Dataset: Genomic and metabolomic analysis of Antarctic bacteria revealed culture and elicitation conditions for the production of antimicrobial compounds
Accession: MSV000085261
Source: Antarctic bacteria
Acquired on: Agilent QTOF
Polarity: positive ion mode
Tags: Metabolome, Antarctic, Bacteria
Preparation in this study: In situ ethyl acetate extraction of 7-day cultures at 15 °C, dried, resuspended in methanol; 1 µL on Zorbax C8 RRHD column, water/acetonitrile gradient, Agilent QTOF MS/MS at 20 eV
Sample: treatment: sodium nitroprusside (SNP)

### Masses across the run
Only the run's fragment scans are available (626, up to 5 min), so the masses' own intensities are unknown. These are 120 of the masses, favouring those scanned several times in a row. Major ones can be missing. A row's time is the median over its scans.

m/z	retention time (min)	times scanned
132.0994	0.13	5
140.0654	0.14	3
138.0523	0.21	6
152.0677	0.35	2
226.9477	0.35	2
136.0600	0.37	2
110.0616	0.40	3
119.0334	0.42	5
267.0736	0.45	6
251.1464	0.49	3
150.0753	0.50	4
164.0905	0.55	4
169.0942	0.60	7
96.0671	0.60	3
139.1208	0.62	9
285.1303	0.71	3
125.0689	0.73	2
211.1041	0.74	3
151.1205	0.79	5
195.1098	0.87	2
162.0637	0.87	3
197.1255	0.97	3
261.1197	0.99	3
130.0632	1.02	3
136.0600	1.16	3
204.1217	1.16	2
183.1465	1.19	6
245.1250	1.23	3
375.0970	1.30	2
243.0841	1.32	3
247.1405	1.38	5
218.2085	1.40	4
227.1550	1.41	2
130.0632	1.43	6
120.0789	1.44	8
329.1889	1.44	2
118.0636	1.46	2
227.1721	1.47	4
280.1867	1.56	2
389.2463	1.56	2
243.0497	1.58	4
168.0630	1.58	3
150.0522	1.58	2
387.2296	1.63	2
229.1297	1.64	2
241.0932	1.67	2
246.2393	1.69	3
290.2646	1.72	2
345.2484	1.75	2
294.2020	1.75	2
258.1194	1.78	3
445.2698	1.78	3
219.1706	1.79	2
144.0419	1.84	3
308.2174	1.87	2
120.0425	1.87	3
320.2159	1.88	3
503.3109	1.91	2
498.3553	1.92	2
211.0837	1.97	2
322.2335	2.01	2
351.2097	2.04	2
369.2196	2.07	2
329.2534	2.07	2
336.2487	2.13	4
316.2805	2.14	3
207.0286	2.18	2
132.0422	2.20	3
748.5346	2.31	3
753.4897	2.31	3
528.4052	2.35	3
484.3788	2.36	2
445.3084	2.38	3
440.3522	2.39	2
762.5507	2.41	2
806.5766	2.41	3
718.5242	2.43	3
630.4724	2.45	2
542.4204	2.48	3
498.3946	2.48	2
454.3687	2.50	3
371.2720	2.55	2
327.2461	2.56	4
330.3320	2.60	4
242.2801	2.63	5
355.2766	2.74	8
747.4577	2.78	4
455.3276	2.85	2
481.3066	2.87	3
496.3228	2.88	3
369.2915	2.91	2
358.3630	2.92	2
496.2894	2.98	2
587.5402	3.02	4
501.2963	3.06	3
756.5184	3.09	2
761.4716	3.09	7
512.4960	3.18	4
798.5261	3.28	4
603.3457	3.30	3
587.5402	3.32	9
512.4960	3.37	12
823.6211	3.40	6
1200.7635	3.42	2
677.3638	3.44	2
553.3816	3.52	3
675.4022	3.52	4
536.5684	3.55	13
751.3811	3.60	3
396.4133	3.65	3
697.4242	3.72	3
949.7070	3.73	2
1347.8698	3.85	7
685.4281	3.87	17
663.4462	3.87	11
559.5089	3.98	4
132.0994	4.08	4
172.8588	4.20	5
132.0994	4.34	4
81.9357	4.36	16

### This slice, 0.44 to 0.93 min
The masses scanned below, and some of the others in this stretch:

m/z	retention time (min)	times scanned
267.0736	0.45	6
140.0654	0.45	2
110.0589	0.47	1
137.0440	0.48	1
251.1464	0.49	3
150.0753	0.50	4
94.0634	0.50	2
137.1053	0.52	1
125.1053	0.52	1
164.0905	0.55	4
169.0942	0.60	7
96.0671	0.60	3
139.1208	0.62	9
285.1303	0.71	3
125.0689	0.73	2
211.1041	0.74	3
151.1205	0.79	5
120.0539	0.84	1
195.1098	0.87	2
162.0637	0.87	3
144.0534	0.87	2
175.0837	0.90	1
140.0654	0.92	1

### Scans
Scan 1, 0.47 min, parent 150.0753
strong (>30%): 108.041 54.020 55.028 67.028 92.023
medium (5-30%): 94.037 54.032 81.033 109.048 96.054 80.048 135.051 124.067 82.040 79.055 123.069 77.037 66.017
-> Ion C6H8N5+, likely [M+H]+ of C6H7N5; structure open. A better scan would help confirm this. (p = 0.73).
Peak formulas, by exact mass: 96.054 = C4H6N3+ loss of C2H2N2 | 92.023 = C4H2N3+ loss of C2H6N2 | 82.040 = C3H4N3+ loss of C3H4N2 | 67.028 = C3H3N2+ loss of C3H5N3 | 55.028 = C2H3N2+ loss of C4H5N3
Candidates for C6H7N5 [M+H]+, with the chance of each: CNc1ncnc2nc[nH]c12: 32% | 3-methyladenine, Cn1cnc(N)c2ncnc1-2: 20% | not listed: 48%

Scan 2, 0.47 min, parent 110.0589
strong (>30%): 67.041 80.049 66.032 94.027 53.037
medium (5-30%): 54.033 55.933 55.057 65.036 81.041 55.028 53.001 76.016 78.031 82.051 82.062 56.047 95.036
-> Ion C6H8NO+, likely [M+H]+ of C6H7NO; structure open. (p = 0.93). Class: Pyridines and derivatives. A better scan would help confirm this.
Peak formulas, by exact mass: 94.027 = C5H4NO+ loss of CH4 | 80.049 = C5H6N+ loss of CH2O | 54.033 = C3H4N+ loss of C3H4O | 53.037 = C4H5+ loss of C2H3NO | 53.001 = C3HO+ loss of C3H7N
Candidates for C6H7NO [M+H]+, with the chance of each: 6-Methyl-3-hydroxypyridine, Cc1ccc(O)cn1: 32% | not listed: 68%

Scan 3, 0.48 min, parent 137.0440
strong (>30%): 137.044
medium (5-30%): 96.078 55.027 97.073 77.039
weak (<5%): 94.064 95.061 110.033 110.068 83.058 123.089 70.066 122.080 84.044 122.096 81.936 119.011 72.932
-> The ion is C5H5N4O+. A better scan would help confirm this.

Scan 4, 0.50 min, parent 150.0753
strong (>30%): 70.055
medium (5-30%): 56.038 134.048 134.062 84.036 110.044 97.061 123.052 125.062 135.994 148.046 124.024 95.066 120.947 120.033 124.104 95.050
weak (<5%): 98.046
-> Ion formula probably C6H8N5+. A better scan would help confirm this.

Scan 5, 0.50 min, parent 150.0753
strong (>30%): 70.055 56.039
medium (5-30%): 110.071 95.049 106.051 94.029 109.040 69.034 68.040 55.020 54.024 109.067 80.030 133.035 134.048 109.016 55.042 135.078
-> Ion formula probably C6H8N5+. A better scan would help confirm this. Much of the strong signal is not assigned to this ion.

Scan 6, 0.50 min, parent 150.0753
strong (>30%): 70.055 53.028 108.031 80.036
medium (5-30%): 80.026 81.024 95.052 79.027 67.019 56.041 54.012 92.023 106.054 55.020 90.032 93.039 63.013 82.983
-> Ion formula probably C6H8N5+. A better scan would help confirm this. Much of the strong signal is not assigned to this ion.

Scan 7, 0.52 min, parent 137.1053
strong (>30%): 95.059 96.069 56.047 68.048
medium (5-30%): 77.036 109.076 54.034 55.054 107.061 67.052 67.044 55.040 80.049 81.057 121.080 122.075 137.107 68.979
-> Ion C8H13N2+, likely [M+H]+ of C8H12N2; structure open. (p = 0.83).
Peak formulas, by exact mass: 137.107 = precursor | 109.076 = C6H9N2+ loss of C2H4 | 107.061 = C6H7N2+ loss of C2H6 | 95.059 = C5H7N2+ loss of C3H6 | 80.049 = C5H6N+ loss of C3H7N | 68.048 = C4H6N+ loss of C4H7N | 55.054 = C4H7+ loss of C4H6N2 | 54.034 = C3H4N+ loss of C5H9N

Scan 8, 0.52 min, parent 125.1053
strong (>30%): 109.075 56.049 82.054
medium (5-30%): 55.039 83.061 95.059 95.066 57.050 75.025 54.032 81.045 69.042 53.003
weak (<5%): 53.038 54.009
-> Ion formula probably C7H13N2+. (p = 0.68).
Peak formulas, by exact mass: 109.075 = C6H9N2+ loss of CH4 | 95.059 = C5H7N2+ loss of C2H6 | 83.061 = C4H7N2+ loss of C3H6 | 81.045 = C4H5N2+ loss of C3H8 | 56.049 = C3H6N+ loss of C4H7N | 53.038 = C4H5+ loss of C3H8N2

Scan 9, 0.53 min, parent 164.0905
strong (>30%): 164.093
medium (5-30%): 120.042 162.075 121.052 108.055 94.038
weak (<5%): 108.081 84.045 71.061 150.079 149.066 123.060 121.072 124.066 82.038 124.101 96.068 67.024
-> Ion formula probably C6H14NO4+. May be an in-source fragment.

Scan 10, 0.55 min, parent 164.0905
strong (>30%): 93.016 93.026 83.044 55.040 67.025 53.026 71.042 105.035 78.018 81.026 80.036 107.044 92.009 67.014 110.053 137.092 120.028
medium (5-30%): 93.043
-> No confident formula. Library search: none.

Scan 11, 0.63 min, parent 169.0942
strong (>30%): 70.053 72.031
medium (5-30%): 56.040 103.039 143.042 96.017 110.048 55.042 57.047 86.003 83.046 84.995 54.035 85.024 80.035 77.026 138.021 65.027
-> Small ions: 96.017 C3H2N3O+. No confident formula. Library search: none.

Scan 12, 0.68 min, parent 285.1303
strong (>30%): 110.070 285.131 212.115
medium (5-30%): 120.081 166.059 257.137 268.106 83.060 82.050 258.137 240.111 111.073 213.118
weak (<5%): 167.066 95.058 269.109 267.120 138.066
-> Ion formula probably C15H17N4O2+. (p = 0.68).
Peak formulas, by exact mass: 285.131 = precursor | 268.106 = C15H14N3O2+ loss of NH3 | 257.137 = C14H17N4O+ loss of CO | 240.111 = C14H14N3O+ loss of CH3NO | 166.059 = C7H8N3O2+ loss of C8H9N | 120.081 = C8H10N+ loss of C7H7N3O2 | 110.070 = C5H8N3+ loss of C10H9NO2 | 83.060 = C4H7N2+

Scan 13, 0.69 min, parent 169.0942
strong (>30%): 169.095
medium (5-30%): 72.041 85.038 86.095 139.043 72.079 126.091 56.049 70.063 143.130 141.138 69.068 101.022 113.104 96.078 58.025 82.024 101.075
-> Small ions: 86.095 C5H12N+, 85.038 C3H5N2O+, 70.063 C4H8N+, 56.049 C3H6N+. Commonly read as 86.095 (leucine or isoleucine immonium), 70.063 (proline immonium), though other structures fit. No confident formula. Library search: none.

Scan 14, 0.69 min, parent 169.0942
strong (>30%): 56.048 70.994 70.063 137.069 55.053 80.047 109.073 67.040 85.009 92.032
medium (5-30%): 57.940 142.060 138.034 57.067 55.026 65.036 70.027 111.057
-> Precursor loses CH4O to 137.069, C2H4O2 to 109.073. Small ions: 56.048 C3H6N+, 55.053 C4H7+. No confident formula. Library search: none.

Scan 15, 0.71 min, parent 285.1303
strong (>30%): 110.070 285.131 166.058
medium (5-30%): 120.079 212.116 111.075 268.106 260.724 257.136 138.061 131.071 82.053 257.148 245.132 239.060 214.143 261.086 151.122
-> Ion formula probably C15H17N4O2+. (p = 0.68).
Peak formulas, by exact mass: 285.131 = precursor | 268.106 = C15H14N3O2+ loss of NH3 | 257.136 = C14H17N4O+ loss of CO | 212.116 = C13H14N3+ loss of C2H3NO2 | 120.079 = C8H10N+ loss of C7H7N3O2 | 110.070 = C5H8N3+ loss of C10H9NO2

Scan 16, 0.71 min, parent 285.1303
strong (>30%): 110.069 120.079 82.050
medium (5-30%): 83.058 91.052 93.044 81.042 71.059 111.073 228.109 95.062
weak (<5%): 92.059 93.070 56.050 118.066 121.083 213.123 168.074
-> Ion formula probably C15H17N4O2+. A better scan would help confirm this. (p = 0.82).
Peak formulas, by exact mass: 118.066 = C8H8N+ loss of C7H9N3O2 | 110.069 = C5H8N3+ loss of C10H9NO2 | 93.070 = C7H9+ loss of C8H8N4O2 | 93.044 = C5H5N2+ loss of C10H12N2O2 | 83.058 = C4H7N2+ | 71.059 = C3H7N2+ | 56.050 = C3H6N+
Candidates, with the chance of each: CYCLO(-HIS-PHE), O=C1NC(Cc2cnc[nH]2)C(=O)NC1Cc1ccccc1 as [M+H]+: 36% | Phe-his, NC(Cc1ccccc1)C(=O)NC(Cc1cnc[nH]1)C(=O)O as [M+H-H2O]+: 10% | not listed: 54%

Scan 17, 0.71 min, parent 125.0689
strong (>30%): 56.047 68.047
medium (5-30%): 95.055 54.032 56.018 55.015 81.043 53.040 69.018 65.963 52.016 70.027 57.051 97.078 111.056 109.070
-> Small ions: 70.027 C3H4NO+, 54.032 C3H4N+. No confident formula. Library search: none.

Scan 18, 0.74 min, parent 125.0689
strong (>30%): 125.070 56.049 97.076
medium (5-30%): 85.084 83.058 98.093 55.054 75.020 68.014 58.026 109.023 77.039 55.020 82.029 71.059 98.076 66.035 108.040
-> Precursor loses C2H2O to 83.058. Small ions: 71.059 C3H7N2+, 56.049 C3H6N+, 55.054 C4H7+. No confident formula. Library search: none.

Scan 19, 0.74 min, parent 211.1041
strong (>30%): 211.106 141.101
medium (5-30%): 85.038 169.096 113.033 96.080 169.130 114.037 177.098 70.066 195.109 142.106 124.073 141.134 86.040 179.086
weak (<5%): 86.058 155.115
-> Small ions: 113.033 C4H5N2O2+, 86.058 C4H8NO+, 70.066 C4H8N+. No confident formula. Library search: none.

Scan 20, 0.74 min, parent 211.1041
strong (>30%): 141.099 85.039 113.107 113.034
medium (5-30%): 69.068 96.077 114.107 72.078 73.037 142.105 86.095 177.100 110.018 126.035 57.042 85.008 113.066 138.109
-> Small ions: 113.107 C6H13N2+, 86.095 C5H12N+, 85.039 C3H5N2O+, 69.068 C5H9+. No confident formula. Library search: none.

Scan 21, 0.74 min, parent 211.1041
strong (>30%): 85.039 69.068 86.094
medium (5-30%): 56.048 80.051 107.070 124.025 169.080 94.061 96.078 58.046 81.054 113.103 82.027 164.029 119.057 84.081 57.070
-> Small ions: 85.039 C3H5N2O+, 84.081 C5H10N+, 80.051 C5H6N+, 57.070 C4H9+, 56.048 C3H6N+. No confident formula. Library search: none.

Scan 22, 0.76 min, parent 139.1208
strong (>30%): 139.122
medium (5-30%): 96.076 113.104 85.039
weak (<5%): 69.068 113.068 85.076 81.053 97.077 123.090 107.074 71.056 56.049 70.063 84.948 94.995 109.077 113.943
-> Small ions: 69.068 C5H9+, 56.049 C3H6N+. No confident formula. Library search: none.

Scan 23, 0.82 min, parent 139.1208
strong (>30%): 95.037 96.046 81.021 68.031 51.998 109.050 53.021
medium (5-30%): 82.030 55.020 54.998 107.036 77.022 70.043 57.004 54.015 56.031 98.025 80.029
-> No confident formula. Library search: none.

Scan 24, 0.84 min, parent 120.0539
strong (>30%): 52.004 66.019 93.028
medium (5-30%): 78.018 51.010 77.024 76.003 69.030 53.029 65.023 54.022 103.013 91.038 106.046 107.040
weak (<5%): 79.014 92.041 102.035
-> The ion is C6H6N3+. A better scan would help confirm this.

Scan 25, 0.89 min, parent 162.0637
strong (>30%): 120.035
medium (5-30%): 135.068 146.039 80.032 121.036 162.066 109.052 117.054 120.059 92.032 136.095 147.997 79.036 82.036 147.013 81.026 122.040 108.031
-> Small ions: 117.054 C5H9O3+. No confident formula. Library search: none.

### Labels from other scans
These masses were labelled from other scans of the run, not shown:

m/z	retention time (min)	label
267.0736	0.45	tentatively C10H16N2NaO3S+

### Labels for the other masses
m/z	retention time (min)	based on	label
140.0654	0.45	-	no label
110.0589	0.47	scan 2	probably C6H7NO [M+H]+
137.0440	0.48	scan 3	probably C5H5N4O+
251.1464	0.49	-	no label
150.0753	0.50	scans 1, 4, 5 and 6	probably C6H7N5 [M+H]+
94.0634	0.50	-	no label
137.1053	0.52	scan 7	probably C8H12N2 [M+H]+
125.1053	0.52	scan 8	tentatively C7H13N2+
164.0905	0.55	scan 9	tentatively C6H14NO4+
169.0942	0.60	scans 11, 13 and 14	no label
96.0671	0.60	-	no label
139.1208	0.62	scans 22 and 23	no label
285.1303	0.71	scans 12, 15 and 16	tentatively C15H17N4O2+
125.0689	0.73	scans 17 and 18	no label
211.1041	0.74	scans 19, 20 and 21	no label
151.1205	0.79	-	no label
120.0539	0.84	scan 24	probably C6H6N3+
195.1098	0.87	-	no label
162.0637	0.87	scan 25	no label
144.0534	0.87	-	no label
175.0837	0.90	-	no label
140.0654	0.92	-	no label